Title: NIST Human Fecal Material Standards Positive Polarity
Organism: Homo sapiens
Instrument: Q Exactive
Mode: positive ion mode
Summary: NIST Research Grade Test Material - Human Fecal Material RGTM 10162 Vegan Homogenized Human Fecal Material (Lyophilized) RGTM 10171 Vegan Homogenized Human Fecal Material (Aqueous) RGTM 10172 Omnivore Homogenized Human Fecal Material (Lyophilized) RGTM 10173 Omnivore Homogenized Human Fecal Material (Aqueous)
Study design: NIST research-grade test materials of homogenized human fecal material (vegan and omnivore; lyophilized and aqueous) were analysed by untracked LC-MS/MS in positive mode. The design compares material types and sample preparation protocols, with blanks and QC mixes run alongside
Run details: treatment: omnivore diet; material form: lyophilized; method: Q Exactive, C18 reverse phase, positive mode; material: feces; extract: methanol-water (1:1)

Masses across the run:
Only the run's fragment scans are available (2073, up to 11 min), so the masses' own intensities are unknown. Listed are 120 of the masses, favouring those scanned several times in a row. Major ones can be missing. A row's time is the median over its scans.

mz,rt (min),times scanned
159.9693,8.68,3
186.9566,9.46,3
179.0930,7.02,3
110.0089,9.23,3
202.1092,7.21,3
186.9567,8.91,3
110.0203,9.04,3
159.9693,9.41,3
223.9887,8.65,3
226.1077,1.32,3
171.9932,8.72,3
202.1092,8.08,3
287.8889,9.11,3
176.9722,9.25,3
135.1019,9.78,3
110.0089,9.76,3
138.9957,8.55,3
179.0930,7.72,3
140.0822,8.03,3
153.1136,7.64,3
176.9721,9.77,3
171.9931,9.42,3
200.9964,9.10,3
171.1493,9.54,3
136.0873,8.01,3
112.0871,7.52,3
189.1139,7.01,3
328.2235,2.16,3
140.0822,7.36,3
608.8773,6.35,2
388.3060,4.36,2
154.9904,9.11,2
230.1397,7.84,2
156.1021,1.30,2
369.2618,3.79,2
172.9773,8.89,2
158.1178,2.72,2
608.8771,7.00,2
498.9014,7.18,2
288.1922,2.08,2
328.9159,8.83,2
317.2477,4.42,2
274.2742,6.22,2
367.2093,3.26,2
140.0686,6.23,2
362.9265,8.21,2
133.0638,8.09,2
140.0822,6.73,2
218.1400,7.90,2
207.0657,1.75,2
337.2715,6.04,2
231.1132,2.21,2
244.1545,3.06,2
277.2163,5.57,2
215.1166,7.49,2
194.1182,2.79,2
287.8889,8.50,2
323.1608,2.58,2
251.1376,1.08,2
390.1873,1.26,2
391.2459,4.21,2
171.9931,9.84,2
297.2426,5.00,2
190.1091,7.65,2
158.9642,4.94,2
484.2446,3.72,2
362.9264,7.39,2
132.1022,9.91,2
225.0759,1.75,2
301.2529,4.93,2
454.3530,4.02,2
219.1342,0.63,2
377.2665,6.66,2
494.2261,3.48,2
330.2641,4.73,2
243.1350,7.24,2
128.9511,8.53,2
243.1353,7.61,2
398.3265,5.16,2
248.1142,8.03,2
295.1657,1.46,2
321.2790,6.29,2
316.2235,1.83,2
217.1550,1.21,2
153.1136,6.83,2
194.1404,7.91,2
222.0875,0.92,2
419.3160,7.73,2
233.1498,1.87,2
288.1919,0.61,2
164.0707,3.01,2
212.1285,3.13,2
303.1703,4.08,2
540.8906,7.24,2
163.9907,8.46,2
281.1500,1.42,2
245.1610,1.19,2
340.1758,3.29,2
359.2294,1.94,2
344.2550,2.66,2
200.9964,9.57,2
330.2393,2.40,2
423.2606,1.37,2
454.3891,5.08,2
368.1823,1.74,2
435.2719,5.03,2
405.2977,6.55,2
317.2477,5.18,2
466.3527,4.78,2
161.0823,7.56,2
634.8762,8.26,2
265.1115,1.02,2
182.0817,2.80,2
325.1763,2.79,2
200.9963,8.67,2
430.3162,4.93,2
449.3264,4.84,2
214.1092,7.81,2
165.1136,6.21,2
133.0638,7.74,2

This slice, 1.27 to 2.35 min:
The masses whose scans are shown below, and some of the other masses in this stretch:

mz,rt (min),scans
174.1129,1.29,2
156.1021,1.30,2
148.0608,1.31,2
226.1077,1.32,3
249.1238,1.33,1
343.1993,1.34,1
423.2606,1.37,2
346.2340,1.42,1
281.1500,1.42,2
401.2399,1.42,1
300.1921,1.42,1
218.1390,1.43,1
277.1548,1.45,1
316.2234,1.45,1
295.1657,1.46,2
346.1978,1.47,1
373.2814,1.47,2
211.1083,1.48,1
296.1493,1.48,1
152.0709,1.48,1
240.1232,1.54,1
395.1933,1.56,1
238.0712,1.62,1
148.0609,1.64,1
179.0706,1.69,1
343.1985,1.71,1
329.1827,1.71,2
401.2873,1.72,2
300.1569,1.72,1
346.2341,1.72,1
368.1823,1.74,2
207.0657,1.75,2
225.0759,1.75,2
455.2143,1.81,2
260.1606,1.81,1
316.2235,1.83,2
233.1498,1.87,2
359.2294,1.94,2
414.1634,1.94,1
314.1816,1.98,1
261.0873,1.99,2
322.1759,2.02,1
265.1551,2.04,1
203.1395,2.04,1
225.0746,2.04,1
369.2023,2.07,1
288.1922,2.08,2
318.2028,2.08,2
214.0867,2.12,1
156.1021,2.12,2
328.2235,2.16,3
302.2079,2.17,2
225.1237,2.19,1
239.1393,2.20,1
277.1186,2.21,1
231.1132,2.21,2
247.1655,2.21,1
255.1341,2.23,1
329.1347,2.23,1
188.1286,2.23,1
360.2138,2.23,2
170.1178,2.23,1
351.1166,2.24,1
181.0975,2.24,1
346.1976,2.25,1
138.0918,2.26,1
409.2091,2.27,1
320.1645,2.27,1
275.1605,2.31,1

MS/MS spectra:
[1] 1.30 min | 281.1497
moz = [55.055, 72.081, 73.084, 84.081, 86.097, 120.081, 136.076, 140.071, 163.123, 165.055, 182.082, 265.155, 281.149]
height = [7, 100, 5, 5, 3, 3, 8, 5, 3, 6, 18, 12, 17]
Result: [M+H]+ of C14H20N2O4. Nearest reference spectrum Val-Tyr, CC(C)C(N)C(=O)NC(Cc1ccc(O)cc1)C(=O)O; the fit is partial, so an isomer is as likely. Belongs to Carboxylic acids and derivatives.
Assigned peaks: 55.055 C4H7+ | 72.081 C4H10N+ | 136.076 C8H10NO+ (C6H11NO3 lost) | 165.055 C9H9O3+ (C5H12N2O lost) | 182.082 C9H12NO3+ (C5H9NO lost) | 281.149 C14H21N2O4+ precursor

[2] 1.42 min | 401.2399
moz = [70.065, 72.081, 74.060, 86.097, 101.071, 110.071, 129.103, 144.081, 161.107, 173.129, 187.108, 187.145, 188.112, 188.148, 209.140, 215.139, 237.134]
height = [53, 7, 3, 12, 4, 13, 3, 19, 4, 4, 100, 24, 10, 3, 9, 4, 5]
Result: C18H33N4O6+; most likely C18H32N4O6 as [M+H]+. No structure assigned. (p = 0.97).
Assigned peaks: 70.065 C4H8N+ | 72.081 C4H10N+ | 86.097 C5H12N+ | 110.071 C5H8N3+ | 144.081 C10H10N+ | 173.129 C8H17N2O2+ | 187.108 C8H15N2O3+ | 187.145 C9H19N2O2+ | 209.140 C10H17N4O+ (C8H16O5 lost) | 215.139 C10H19N2O3+ (C8H14N2O3 lost)
Structure candidates for C18H32N4O6 [M+H]+, most likely first: CCC(C)C(NC(=O)C(N)C(C)O)C(=O)N1CCCC1C(=O)NC(C)C(=O)O (in silico) 8% | CC(C)CC(NC(=O)C(N)C(C)O)C(=O)N1CCCC1C(=O)NC(C)C(=O)O (in silico) 6% | other 86%

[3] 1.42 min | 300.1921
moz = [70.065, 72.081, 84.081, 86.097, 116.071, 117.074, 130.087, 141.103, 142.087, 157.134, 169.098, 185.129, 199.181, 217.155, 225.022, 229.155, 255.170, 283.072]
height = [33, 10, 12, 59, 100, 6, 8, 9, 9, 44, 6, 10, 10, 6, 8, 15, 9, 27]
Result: C14H26N3O4+; most likely C14H25N3O4 as [M+H]+. No structure assigned. (p = 0.95). Class: Carboxylic acids and derivatives.
Assigned peaks: 70.065 C4H8N+ | 72.081 C4H10N+ | 84.081 C5H10N+ | 86.097 C5H12N+ | 116.071 C5H10NO2+ (C9H16N2O2 lost) | 130.087 C6H12NO2+ (C8H14N2O2 lost) | 141.103 C7H13N2O+ (C7H13NO3 lost) | 142.087 C7H12NO2+ (C7H14N2O2 lost) | 157.134 C8H17N2O+ (C6H9NO3 lost) | 169.098 C8H13N2O2+ (C6H13NO2 lost) | 185.129 C9H17N2O2+ (C5H9NO2 lost) | 199.181 C11H23N2O+ (C3H3NO3 lost) | 217.155 C10H21N2O3+ (C4H5NO lost) | 229.155 C11H21N2O3+ (C3H5NO lost) | 255.170 C13H23N2O3+ (CH3NO lost)
Structure candidates for C14H25N3O4 [M+H]+, most likely first: Ala-Ile-Pro, CCC(C)C(NC(=O)C(C)N)C(=O)N1CCCC1C(=O)O 50% | Ala-Leu-Pro, CC(C)CC(NC(=O)C(C)N)C(=O)N1CCCC1C(=O)O 4% | Leu-Ala-Pro, CC(C)CC(N)C(=O)NC(C)C(=O)N1CCCC1C(=O)O 3% | other 43%

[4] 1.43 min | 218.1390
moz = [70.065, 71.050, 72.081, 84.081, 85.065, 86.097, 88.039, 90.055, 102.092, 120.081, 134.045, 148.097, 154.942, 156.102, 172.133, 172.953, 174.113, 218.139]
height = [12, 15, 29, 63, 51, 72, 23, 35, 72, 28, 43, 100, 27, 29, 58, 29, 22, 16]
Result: Ion formula C10H20NO4+; adduct and structure open. (p = 1.00). Class: Carboxylic acids and derivatives.
Assigned peaks: 70.065 C4H8N+ (C6H12O4 lost) | 71.050 C4H7O+ (C6H13NO3 lost) | 72.081 C4H10N+ (C6H10O4 lost) | 84.081 C5H10N+ (C5H10O4 lost) | 85.065 C5H9O+ (C5H11NO3 lost) | 86.097 C5H12N+ (C5H8O4 lost) | 88.039 C3H6NO2+ (C7H14O2 lost) | 90.055 C3H8NO2+ (C7H12O2 lost) | 102.092 C5H12NO+ (C5H8O3 lost) | 120.081 C8H10N+ | 134.045 C4H8NO4+ (C6H12 lost) | 148.097 C6H14NO3+ (C4H6O lost) | 156.102 C8H14NO2+ (C2H6O2 lost) | 172.133 C9H18NO2+ (CH2O2 lost) | 174.113 C8H16NO3+ (C2H4O lost) | 218.139 C10H20NO4+ precursor

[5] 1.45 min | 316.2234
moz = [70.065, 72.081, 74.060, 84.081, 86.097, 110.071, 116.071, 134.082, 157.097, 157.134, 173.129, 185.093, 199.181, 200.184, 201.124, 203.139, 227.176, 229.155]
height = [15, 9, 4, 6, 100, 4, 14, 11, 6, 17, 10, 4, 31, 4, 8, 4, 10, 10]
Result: C15H30N3O4+; most likely C15H29N3O4 as [M+H]+. No structure assigned. (p = 0.97).
Assigned peaks: 70.065 C4H8N+ | 72.081 C4H10N+ | 84.081 C5H10N+ | 86.097 C5H12N+ | 116.071 C5H10NO2+ | 134.082 C5H12NO3+ (C10H18N2O lost) | 157.097 C7H13N2O2+ (C8H17NO2 lost) | 157.134 C8H17N2O+ (C7H13NO3 lost) | 173.129 C8H17N2O2+ (C7H13NO2 lost) | 199.181 C11H23N2O+ (C4H7NO3 lost) | 201.124 C9H17N2O3+ (C6H13NO lost) | 203.139 C9H19N2O3+ (C6H11NO lost) | 227.176 C12H23N2O2+ (C3H7NO2 lost) | 229.155 C11H21N2O3+ (C4H9NO lost)

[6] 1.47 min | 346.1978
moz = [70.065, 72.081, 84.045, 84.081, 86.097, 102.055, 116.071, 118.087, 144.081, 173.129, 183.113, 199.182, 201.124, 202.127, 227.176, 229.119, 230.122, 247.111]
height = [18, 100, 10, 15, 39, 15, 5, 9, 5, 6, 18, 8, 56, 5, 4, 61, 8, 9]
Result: C15H28N3O6+; most likely C15H27N3O6 as [M+H]+. No structure assigned. (p = 0.96).
Assigned peaks: 70.065 C4H8N+ | 72.081 C4H10N+ | 84.045 C4H6NO+ | 84.081 C5H10N+ | 86.097 C5H12N+ | 102.055 C4H8NO2+ | 116.071 C5H10NO2+ | 118.087 C5H12NO2+ | 144.081 C10H10N+ | 173.129 C8H17N2O2+ (C7H11NO4 lost) | 183.113 C9H15N2O2+ (C6H13NO4 lost) | 199.182 C11H23N2O+ (C4H5NO5 lost) | 201.124 C9H17N2O3+ (C6H11NO3 lost) | 227.176 C12H23N2O2+ (C3H5NO4 lost) | 229.119 C10H17N2O4+ (C5H11NO2 lost)

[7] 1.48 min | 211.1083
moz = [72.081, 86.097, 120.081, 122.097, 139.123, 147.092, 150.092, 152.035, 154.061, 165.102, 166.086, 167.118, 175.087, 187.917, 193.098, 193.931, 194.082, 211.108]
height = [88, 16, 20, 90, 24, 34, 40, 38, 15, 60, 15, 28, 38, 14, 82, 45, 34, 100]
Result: C10H15N2O3+; most likely C10H14N2O3 as [M+H]+. No structure assigned. (p = 0.80).
Assigned peaks: 72.081 C4H10N+ (C6H5NO3 lost) | 86.097 C5H12N+ (C5H3NO3 lost) | 120.081 C8H10N+ (C2H5NO3 lost) | 122.097 C8H12N+ (C2H3NO3 lost) | 139.123 C8H15N2+ (C2O3 lost) | 147.092 C9H11N2+ (CH2O2 + H2O lost) | 150.092 C9H12NO+ (CH3NO2 lost) | 152.035 C7H6NO3+ (C3H9N lost) | 165.102 C9H13N2O+ (CH2O2 lost) | 166.086 C9H12NO2+ (CH3NO lost) | 167.118 C9H15N2O+ (CO2 lost) | 175.087 C10H11N2O+ (2 H2O lost) | 193.098 C10H13N2O2+ (H2O lost) | 194.082 C10H12NO3+ (NH3 lost) | 211.108 C10H15N2O3+ precursor
Structure candidates for C10H14N2O3 [M+H]+, most likely first: NCCCCn1c(C=O)ccc1C(=O)O (in silico) 17% | other 83%

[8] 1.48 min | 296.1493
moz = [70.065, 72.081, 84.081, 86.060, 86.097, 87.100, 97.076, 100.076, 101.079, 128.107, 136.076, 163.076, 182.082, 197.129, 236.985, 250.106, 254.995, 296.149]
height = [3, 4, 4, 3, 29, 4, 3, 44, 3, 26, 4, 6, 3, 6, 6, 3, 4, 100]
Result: C15H22NO5+; most likely C15H21NO5 as [M+H]+. No structure assigned. (p = 0.92).
Assigned peaks: 70.065 C4H8N+ | 72.081 C4H10N+ | 84.081 C5H10N+ | 86.060 C4H8NO+ | 86.097 C5H12N+ | 100.076 C5H10NO+ (C10H12O4 lost) | 128.107 C7H14NO+ (C8H8O4 lost) | 136.076 C8H10NO+ (C7H12O4 lost) | 163.076 C10H11O2+ (C5H11NO3 lost) | 182.082 C9H12NO3+ (C6H10O2 lost) | 296.149 C15H22NO5+ precursor

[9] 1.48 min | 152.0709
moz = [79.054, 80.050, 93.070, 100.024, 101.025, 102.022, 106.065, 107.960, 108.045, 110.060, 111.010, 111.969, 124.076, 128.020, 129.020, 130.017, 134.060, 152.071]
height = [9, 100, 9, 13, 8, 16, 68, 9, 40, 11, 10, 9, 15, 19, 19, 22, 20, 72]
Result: Ion formula C8H10NO2+; adduct and structure open. (p = 0.98).
Assigned peaks: 79.054 C6H7+ (C2H3NO2 lost) | 80.050 C5H6N+ (C3H4O2 lost) | 93.070 C7H9+ (CHNO2 lost) | 106.065 C7H8N+ (CH2O2 lost) | 108.045 C6H6NO+ (C2H4O lost) | 110.060 C6H8NO+ (C2H2O lost) | 124.076 C7H10NO+ (CO lost) | 134.060 C8H8NO+ (H2O lost) | 152.071 C8H10NO2+ precursor

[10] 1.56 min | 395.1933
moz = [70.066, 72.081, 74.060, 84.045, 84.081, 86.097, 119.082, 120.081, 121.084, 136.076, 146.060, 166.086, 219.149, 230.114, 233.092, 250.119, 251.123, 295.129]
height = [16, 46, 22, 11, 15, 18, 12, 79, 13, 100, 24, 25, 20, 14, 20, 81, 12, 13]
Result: [M+H]+ of C18H26N4O6; a weak lead is Asn-Tyr-Val, CC(C)C(NC(=O)C(Cc1ccc(O)cc1)NC(=O)C(N)CC(N)=O)C(=O)O or something close to it. (p = 0.60).
Assigned peaks: 70.066 C4H8N+ | 72.081 C4H10N+ | 74.060 C3H8NO+ | 84.045 C4H6NO+ | 84.081 C5H10N+ | 86.097 C5H12N+ | 119.082 C4H11N2O2+ | 120.081 C8H10N+ | 136.076 C8H10NO+ | 146.060 C9H8NO+ | 166.086 C9H12NO2+ | 219.149 C13H19N2O+ (C5H8N2O5 lost) | 230.114 C9H16N3O4+ (C9H11NO2 lost) | 233.092 C12H13N2O3+ (C6H14N2O3 lost) | 250.119 C12H16N3O3+ (C6H11NO3 lost) | 295.129 C14H19N2O5+ (C4H8N2O lost)

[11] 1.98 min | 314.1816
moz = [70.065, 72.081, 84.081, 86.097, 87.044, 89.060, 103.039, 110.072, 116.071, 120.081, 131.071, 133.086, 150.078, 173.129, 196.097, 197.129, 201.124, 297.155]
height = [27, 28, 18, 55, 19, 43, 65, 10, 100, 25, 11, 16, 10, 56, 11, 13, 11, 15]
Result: Ion formula probably C12H28NO8+. (p = 0.82).
Assigned peaks: 87.044 C4H7O2+ | 89.060 C4H9O2+ | 103.039 C4H7O3+ | 131.071 C6H11O3+ | 133.086 C6H13O3+ (C6H15NO5 lost) | 196.097 C10H14NO3+ | 297.155 C12H25O8+ (NH3 lost)

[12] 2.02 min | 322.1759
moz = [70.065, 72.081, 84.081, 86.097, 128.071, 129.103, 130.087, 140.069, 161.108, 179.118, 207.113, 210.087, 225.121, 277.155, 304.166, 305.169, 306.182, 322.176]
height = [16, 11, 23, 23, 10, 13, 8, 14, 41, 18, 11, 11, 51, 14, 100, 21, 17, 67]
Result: Ion formula probably C16H24N3O4+. Another ion of the same compound would help confirm this. (p = 0.59).
Assigned peaks: 70.065 C4H8N+ | 72.081 C4H10N+ | 84.081 C5H10N+ | 86.097 C5H12N+ | 128.071 C6H10NO2+ (C10H14N2O2 lost) | 129.103 C6H13N2O+ (C10H11NO3 lost) | 130.087 C6H12NO2+ (C10H12N2O2 lost) | 161.108 C10H13N2+ (C6H11NO4 lost) | 179.118 C10H15N2O+ (C6H9NO3 lost) | 207.113 C11H15N2O2+ (C5H9NO2 lost) | 210.087 C9H12N3O3+ (C7H12O lost) | 277.155 C15H21N2O3+ (CH3NO lost) | 304.166 C16H22N3O3+ (H2O lost) | 322.176 C16H24N3O4+ precursor

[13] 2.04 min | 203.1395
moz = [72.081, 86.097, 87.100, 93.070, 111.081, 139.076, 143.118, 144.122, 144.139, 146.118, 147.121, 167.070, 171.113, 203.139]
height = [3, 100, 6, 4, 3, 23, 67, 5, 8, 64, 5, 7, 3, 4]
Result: [M+H]+ of C9H18N2O3; a weak lead is methyl (2S)-2-[(2-aminoacetyl)amino]-4-methylpentanoate, COC(=O)C(CC(C)C)NC(=O)CN or something close to it. (p = 0.63). Class: Carboxylic acids and derivatives.
Assigned peaks: 86.097 C5H12N+ (C4H7NO3 lost) | 93.070 C7H9+ | 139.076 C8H11O2+ | 143.118 C7H15N2O+ (C2H4O2 lost) | 144.139 C8H18NO+ (CHNO2 lost) | 146.118 C7H16NO2+ (C2H3NO lost) | 203.139 C9H19N2O3+ precursor

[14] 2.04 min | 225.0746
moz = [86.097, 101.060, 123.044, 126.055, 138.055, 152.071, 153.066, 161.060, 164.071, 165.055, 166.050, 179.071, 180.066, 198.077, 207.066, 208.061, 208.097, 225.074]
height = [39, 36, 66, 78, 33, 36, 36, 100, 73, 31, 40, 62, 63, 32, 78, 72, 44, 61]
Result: By mass alone: 153.066 C7H9N2O2+, 152.071 C8H10NO2+, 123.044 C7H7O2+, 101.060 C5H9O2+.

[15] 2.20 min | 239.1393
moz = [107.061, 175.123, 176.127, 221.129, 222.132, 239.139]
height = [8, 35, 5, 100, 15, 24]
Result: C12H19N2O3+; most likely C12H18N2O3 as [M+H]+. No structure assigned. (p = 0.98). Class: Carboxylic acids and derivatives.
Assigned peaks: 107.061 C6H7N2+ (C6H12O3 lost) | 175.123 C11H15N2+ (CH2O2 + H2O lost) | 221.129 C12H17N2O2+ (H2O lost) | 239.139 C12H19N2O3+ precursor

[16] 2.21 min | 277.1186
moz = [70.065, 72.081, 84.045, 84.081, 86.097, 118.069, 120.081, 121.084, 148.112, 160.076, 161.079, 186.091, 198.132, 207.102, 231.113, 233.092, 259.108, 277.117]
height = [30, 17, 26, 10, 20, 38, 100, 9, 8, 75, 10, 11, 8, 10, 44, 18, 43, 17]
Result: C14H17N2O4+; most likely C14H16N2O4 as [M+H]+. No structure assigned. (p = 0.83). Class: Carboxylic acids and derivatives.
Assigned peaks: 70.065 C4H8N+ | 72.081 C4H10N+ | 84.045 C4H6NO+ (C10H11NO3 lost) | 84.081 C5H10N+ (C9H7NO4 lost) | 86.097 C5H12N+ (C9H5NO4 lost) | 120.081 C8H10N+ (C6H7NO4 lost) | 148.112 C10H14N+ (C4H3NO4 lost) | 160.076 C10H10NO+ (C4H7NO3 lost) | 186.091 C12H12NO+ (C2H5NO3 lost) | 207.102 C12H15O3+ (C2H2N2O lost) | 231.113 C13H15N2O2+ (CH2O2 lost) | 233.092 C12H13N2O3+ (C2H4O lost) | 259.108 C14H15N2O3+ (H2O lost) | 277.117 C14H17N2O4+ precursor
Structure candidates for C14H16N2O4 [M+H]+, most likely first: 3-(5-benzyl-3,6-dioxopiperazin-2-yl)propanoic acid, O=C(O)CCC1NC(=O)C(Cc2ccccc2)NC1=O 17% | other 83%

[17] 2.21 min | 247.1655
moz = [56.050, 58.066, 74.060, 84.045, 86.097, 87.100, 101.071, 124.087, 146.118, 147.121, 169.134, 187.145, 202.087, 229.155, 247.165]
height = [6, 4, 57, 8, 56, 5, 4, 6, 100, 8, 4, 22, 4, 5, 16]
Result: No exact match. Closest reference: Thr-Ile, CCC(C)C(NC(=O)C(N)C(C)O)C(=O)O ([M+H]+ 233.1496), shifted by +14.0157 (+CH2). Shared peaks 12, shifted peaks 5. Ion C11H23N2O4+, neutral C11H22N2O4. Probably one more CH2 (methylated form or homolog); the site is not known. Treat the relationship as a lead only.
Assigned peaks: 56.050 C3H6N+ (C8H17NO4 lost) | 58.066 C3H8N+ (C8H15NO4 lost) | 74.060 C3H8NO+ (C8H15NO3 lost) | 84.045 C4H6NO+ (C7H17NO3 lost) | 86.097 C5H12N+ (C6H11NO4 lost) | 101.071 C4H9N2O+ (C7H14O3 lost) | 146.118 C7H16NO2+ (C4H7NO2 lost) | 169.134 C9H17N2O+ (C2H6O3 lost) | 187.145 C9H19N2O2+ (C2H4O2 lost) | 229.155 C11H21N2O3+ (H2O lost) | 247.165 C11H23N2O4+ precursor

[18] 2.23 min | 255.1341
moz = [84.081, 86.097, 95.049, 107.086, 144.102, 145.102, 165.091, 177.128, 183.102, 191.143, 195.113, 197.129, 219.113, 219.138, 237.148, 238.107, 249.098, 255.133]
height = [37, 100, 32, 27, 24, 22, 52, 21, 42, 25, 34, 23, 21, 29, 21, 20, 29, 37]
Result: Ion formula probably C12H19N2O4+. (p = 0.76).
Assigned peaks: 84.081 C5H10N+ (C7H9NO4 lost) | 86.097 C5H12N+ (C7H7NO4 lost) | 95.049 C6H7O+ (C6H12N2O3 lost) | 107.086 C8H11+ (C4H8N2O4 lost) | 144.102 C7H14NO2+ (C5H5NO2 lost) | 145.102 C11H13+ (CH6N2O4 lost) | 165.091 C10H13O2+ (C2H6N2O2 lost) | 183.102 C10H15O3+ (C2H4N2O lost) | 195.113 C10H15N2O2+ (C2H4O2 lost) | 197.129 C10H17N2O2+ (C2H2O2 lost) | 219.113 C12H15N2O2+ (2 H2O lost) | 238.107 C12H16NO4+ (NH3 lost) | 255.133 C12H19N2O4+ precursor

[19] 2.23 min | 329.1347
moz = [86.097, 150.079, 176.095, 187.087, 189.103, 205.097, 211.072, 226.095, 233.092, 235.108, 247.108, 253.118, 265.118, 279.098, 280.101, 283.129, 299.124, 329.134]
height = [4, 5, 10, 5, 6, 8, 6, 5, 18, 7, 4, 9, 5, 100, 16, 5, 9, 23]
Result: C14H21N2O7+; most likely C14H20N2O7 as [M+H]+. No structure assigned. (p = 0.96). Class: Carboxylic acids and derivatives.
Assigned peaks: 187.087 C11H11N2O+ | 189.103 C11H13N2O+ (C3H8O6 lost) | 205.097 C11H13N2O2+ (C3H8O5 lost) | 211.072 C9H11N2O4+ (C5H10O3 lost) | 233.092 C12H13N2O3+ | 235.108 C12H15N2O3+ (C2H6O4 lost) | 247.108 C13H15N2O3+ | 253.118 C12H17N2O4+ (C2H4O3 lost) | 265.118 C13H17N2O4+ (CH2O2 + H2O lost) | 279.098 C13H15N2O5+ | 283.129 C13H19N2O5+ (CH2O2 lost) | 299.124 C13H19N2O6+ (CH2O lost) | 329.134 C14H21N2O7+ precursor
Structure candidates for C14H20N2O7 [M+H]+, most likely first: CC=C(NC1=C(OC)C(=NCC(=O)O)CC(O)(CO)C1)C(=O)O 21% | COC1=C(NC(C(=O)O)C(C)O)C=C(CO)CC1=NCC(=O)O (in silico) 7% | other 72%

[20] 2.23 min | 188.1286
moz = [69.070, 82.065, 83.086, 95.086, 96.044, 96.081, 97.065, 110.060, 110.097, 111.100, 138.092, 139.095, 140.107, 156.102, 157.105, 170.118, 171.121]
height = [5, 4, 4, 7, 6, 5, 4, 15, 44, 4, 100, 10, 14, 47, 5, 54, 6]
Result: C9H18NO3+; most likely C9H17NO3 as [M+H]+. No structure assigned. (p = 0.99).
Assigned peaks: 69.070 C5H9+ (C4H9NO3 lost) | 95.086 C7H11+ (C2H7NO3 lost) | 96.044 C5H6NO+ | 96.081 C6H10N+ (C3H8O3 lost) | 110.060 C6H8NO+ | 110.097 C7H12N+ (C2H6O3 lost) | 138.092 C8H12NO+ | 140.107 C8H14NO+ (CH4O2 lost) | 156.102 C8H14NO2+ (CH4O lost) | 170.118 C9H16NO2+ (H2O lost)

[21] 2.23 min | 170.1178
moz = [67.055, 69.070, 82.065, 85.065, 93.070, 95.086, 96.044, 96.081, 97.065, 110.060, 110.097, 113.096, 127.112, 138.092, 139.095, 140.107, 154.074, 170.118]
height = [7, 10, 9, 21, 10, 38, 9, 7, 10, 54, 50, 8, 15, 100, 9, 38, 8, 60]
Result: Appears at about the same time as scan 20, and the two masses fit one molecule, C9H17NO3, as [M+H]+ there and [M+H-H2O]+ here. That would make the ion C9H16NO2+.
Assigned peaks: 67.055 C5H7+ (C4H9NO2 lost) | 69.070 C5H9+ (C4H7NO2 lost) | 82.065 C5H8N+ (C4H8O2 lost) | 85.065 C5H9O+ (C4H7NO lost) | 93.070 C7H9+ (C2H7NO2 lost) | 95.086 C7H11+ (C2H5NO2 lost) | 96.044 C5H6NO+ (C4H10O lost) | 96.081 C6H10N+ (C3H6O2 lost) | 97.065 C6H9O+ (C3H7NO lost) | 110.060 C6H8NO+ (C3H8O lost) | 110.097 C7H12N+ (C2H4O2 lost) | 113.096 C7H13O+ (C2H3NO lost) | 127.112 C8H15O+ (HNCO lost) | 138.092 C8H12NO+ (CH4O lost) | 140.107 C8H14NO+ (CH2O lost) | 170.118 C9H16NO2+ precursor

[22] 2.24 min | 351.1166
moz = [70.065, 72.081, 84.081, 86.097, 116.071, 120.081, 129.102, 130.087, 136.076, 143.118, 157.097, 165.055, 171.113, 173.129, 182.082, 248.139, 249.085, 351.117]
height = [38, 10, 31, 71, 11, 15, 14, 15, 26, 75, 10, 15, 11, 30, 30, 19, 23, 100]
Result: Appears at about the same time as scan 19, and the two masses fit one molecule, C14H20N2O7, as [M+H]+ there and [M+Na]+ here. The ion is then C14H20N2NaO7+.
Assigned peaks: 70.065 C4H8N+ | 72.081 C4H10N+ | 84.081 C5H10N+ | 86.097 C5H12N+ | 116.071 C5H10NO2+ | 120.081 C8H10N+ | 129.102 C6H13N2O+ | 130.087 C6H12NO2+ | 136.076 C8H10NO+ | 143.118 C7H15N2O+ | 157.097 C7H13N2O2+ (C7H7NaO5 lost) | 165.055 C9H9O3+ (C5H11N2NaO4 lost) | 171.113 C8H15N2O2+ (C6H5NaO5 lost) | 173.129 C8H17N2O2+ (C6H3NaO5 lost) | 182.082 C9H12NO3+ (C5H8NNaO4 lost) | 249.085 C10H14N2NaO4+ (C4H6O3 lost) | 351.117 C14H20N2NaO7+ precursor
Structure candidates for C14H20N2O7 [M+Na]+, most likely first: COC1=C(NC(C(=O)O)C(C)O)CC(CO)=CC1=NCC(=O)O 29% | CC=C(NC1=C(OC)C(=NCC(=O)O)CC(O)(CO)C1)C(=O)O 9% | other 62%

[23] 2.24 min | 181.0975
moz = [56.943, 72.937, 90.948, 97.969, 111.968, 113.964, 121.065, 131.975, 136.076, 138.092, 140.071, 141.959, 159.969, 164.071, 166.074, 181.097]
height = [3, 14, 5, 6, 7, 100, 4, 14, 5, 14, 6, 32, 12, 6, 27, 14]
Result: Ion formula C9H13N2O2+; adduct and structure open. Some main peaks are unassigned, so the spectrum may be mixed.

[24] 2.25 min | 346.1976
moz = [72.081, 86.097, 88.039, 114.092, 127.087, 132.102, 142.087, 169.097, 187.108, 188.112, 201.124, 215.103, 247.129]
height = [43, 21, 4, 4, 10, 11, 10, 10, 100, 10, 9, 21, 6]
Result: C15H28N3O6+; most likely C15H27N3O6 as [M+H]+. No structure assigned. (p = 0.98).
Assigned peaks: 72.081 C4H10N+ | 86.097 C5H12N+ | 114.092 C6H12NO+ | 127.087 C6H11N2O+ | 132.102 C6H14NO2+ | 142.087 C7H12NO2+ | 169.097 C8H13N2O2+ (C7H15NO4 lost) | 187.108 C8H15N2O3+ (C7H13NO3 lost) | 201.124 C9H17N2O3+ (C6H11NO3 lost) | 215.103 C9H15N2O4+ (C6H13NO2 lost) | 247.129 C10H19N2O5+ (C5H9NO lost)
Structure candidates for C15H27N3O6 [M+H]+, most likely first: Val-Asp-Ile, CCC(C)C(NC(=O)C(CC(=O)O)NC(=O)C(N)C(C)C)C(=O)O 9% | Val-Asp-Leu, CC(C)CC(NC(=O)C(CC(=O)O)NC(=O)C(N)C(C)C)C(=O)O 7% | other 84%

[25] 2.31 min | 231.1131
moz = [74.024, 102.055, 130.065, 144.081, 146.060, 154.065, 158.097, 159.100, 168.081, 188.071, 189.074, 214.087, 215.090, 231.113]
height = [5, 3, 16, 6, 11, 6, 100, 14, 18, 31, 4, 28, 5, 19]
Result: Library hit: Tetrahydroharman-3-carboxylic acid; C13H14N2O2; [M+H]+; [nH]1c2c(c3ccccc13)CC(C(=O)O)NC2C. No standard was run, so an isomer is possible. Compound class: Harmala alkaloids.
Assigned peaks: 74.024 C2H4NO2+ (C11H11N lost) | 102.055 C4H8NO2+ (C9H7N lost) | 130.065 C9H8N+ indolylmethyl (quinolinium) | 144.081 C10H10N+ (C3H5NO2 lost) | 146.060 C9H8NO+ (C4H7NO lost) | 154.065 C11H8N+ (C2H7NO2 lost) | 158.097 C11H12N+ (C2H3NO2 lost) | 168.081 C12H10N+ (CH5NO2 lost) | 188.071 C11H10NO2+ (C2H5N lost) | 214.087 C13H12NO2+ (NH3 lost) | 231.113 C13H15N2O2+ precursor

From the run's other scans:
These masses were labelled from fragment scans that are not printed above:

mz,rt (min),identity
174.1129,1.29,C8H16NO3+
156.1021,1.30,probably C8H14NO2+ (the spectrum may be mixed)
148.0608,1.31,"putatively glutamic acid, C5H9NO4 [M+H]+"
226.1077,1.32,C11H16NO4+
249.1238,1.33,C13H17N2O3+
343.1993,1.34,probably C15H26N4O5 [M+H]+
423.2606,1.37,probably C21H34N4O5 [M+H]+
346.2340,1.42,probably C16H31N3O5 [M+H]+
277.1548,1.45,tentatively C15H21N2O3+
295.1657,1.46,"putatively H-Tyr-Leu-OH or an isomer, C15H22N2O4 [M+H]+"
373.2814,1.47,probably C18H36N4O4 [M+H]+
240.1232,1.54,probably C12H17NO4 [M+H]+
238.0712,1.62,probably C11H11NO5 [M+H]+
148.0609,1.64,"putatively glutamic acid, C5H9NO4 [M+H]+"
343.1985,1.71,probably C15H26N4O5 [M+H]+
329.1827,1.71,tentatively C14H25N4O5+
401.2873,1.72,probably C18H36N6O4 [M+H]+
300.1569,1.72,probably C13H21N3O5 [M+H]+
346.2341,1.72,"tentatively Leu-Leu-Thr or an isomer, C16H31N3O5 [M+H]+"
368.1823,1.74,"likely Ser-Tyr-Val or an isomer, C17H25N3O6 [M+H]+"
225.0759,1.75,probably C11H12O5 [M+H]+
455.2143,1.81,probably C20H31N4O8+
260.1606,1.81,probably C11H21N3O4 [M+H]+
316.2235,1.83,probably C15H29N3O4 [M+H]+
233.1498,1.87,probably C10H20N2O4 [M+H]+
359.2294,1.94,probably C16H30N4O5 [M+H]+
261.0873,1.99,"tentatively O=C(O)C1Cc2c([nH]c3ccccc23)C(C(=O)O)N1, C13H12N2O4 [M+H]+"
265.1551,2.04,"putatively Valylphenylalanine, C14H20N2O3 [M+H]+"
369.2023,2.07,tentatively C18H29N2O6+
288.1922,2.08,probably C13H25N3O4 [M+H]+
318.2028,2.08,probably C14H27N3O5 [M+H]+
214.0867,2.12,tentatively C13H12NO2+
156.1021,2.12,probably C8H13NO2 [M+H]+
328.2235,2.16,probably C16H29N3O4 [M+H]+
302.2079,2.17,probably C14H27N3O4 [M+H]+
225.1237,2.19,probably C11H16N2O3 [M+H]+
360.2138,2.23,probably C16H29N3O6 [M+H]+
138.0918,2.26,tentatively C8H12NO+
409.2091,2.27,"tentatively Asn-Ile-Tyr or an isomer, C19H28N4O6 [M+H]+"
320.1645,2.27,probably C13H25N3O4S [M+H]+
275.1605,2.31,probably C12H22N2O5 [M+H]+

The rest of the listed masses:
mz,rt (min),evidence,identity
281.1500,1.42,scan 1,"tentatively Val-Tyr or an isomer, C14H20N2O4 [M+H]+"
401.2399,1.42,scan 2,probably C18H32N4O6 [M+H]+
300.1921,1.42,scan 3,probably C14H25N3O4 [M+H]+
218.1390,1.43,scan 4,C10H20NO4+
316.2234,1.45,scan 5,probably C15H29N3O4 [M+H]+
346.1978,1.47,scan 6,probably C15H27N3O6 [M+H]+
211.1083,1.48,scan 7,probably C10H14N2O3 [M+H]+
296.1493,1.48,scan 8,probably C15H21NO5 [M+H]+
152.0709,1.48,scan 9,C8H10NO2+
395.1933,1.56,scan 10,"tentatively Asn-Tyr-Val or an isomer, C18H26N4O6 [M+H]+"
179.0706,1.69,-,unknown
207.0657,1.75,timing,probably [M+H-H2O]+ of the molecule that gives 225.0759 (C11H12O5)
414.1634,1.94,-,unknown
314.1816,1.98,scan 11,tentatively C12H28NO8+
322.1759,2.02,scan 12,tentatively C16H24N3O4+
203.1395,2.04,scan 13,"tentatively methyl (2S)-2-[(2-aminoacetyl)amino]-4-methylpentanoate or an isomer, C9H18N2O3 [M+H]+"
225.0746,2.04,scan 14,unknown
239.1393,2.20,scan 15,probably C12H18N2O3 [M+H]+
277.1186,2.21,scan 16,probably C14H16N2O4 [M+H]+
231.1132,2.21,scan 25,"putatively Tetrahydroharman-3-carboxylic acid, C13H14N2O2 [M+H]+"
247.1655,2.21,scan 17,probably C11H22N2O4 [M+H]+
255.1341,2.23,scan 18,tentatively C12H19N2O4+
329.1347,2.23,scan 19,probably C14H20N2O7 [M+H]+
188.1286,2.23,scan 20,probably C9H17NO3 [M+H]+
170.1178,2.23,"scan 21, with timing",probably [M+H-H2O]+ of the molecule that gives 188.1286 (C9H17NO3)
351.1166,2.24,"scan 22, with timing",probably [M+Na]+ of the molecule that gives 329.1347 (C14H20N2O7)
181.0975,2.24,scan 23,probably C9H13N2O2+ (the spectrum may be mixed)
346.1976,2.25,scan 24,probably C15H27N3O6 [M+H]+

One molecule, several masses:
- At 1.75 min, 2 masses probably come from one molecule, C11H12O5: 225.0759 [M+H]+ and 207.0657 [M+H-H2O]+.
- At 2.23 min, 2 masses probably come from one molecule, C14H20N2O7: 329.1347 [M+H]+ and 351.1166 [M+Na]+.
- At 2.23 min, 2 masses probably come from one molecule, C9H17NO3: 188.1286 [M+H]+ and 170.1178 [M+H-H2O]+.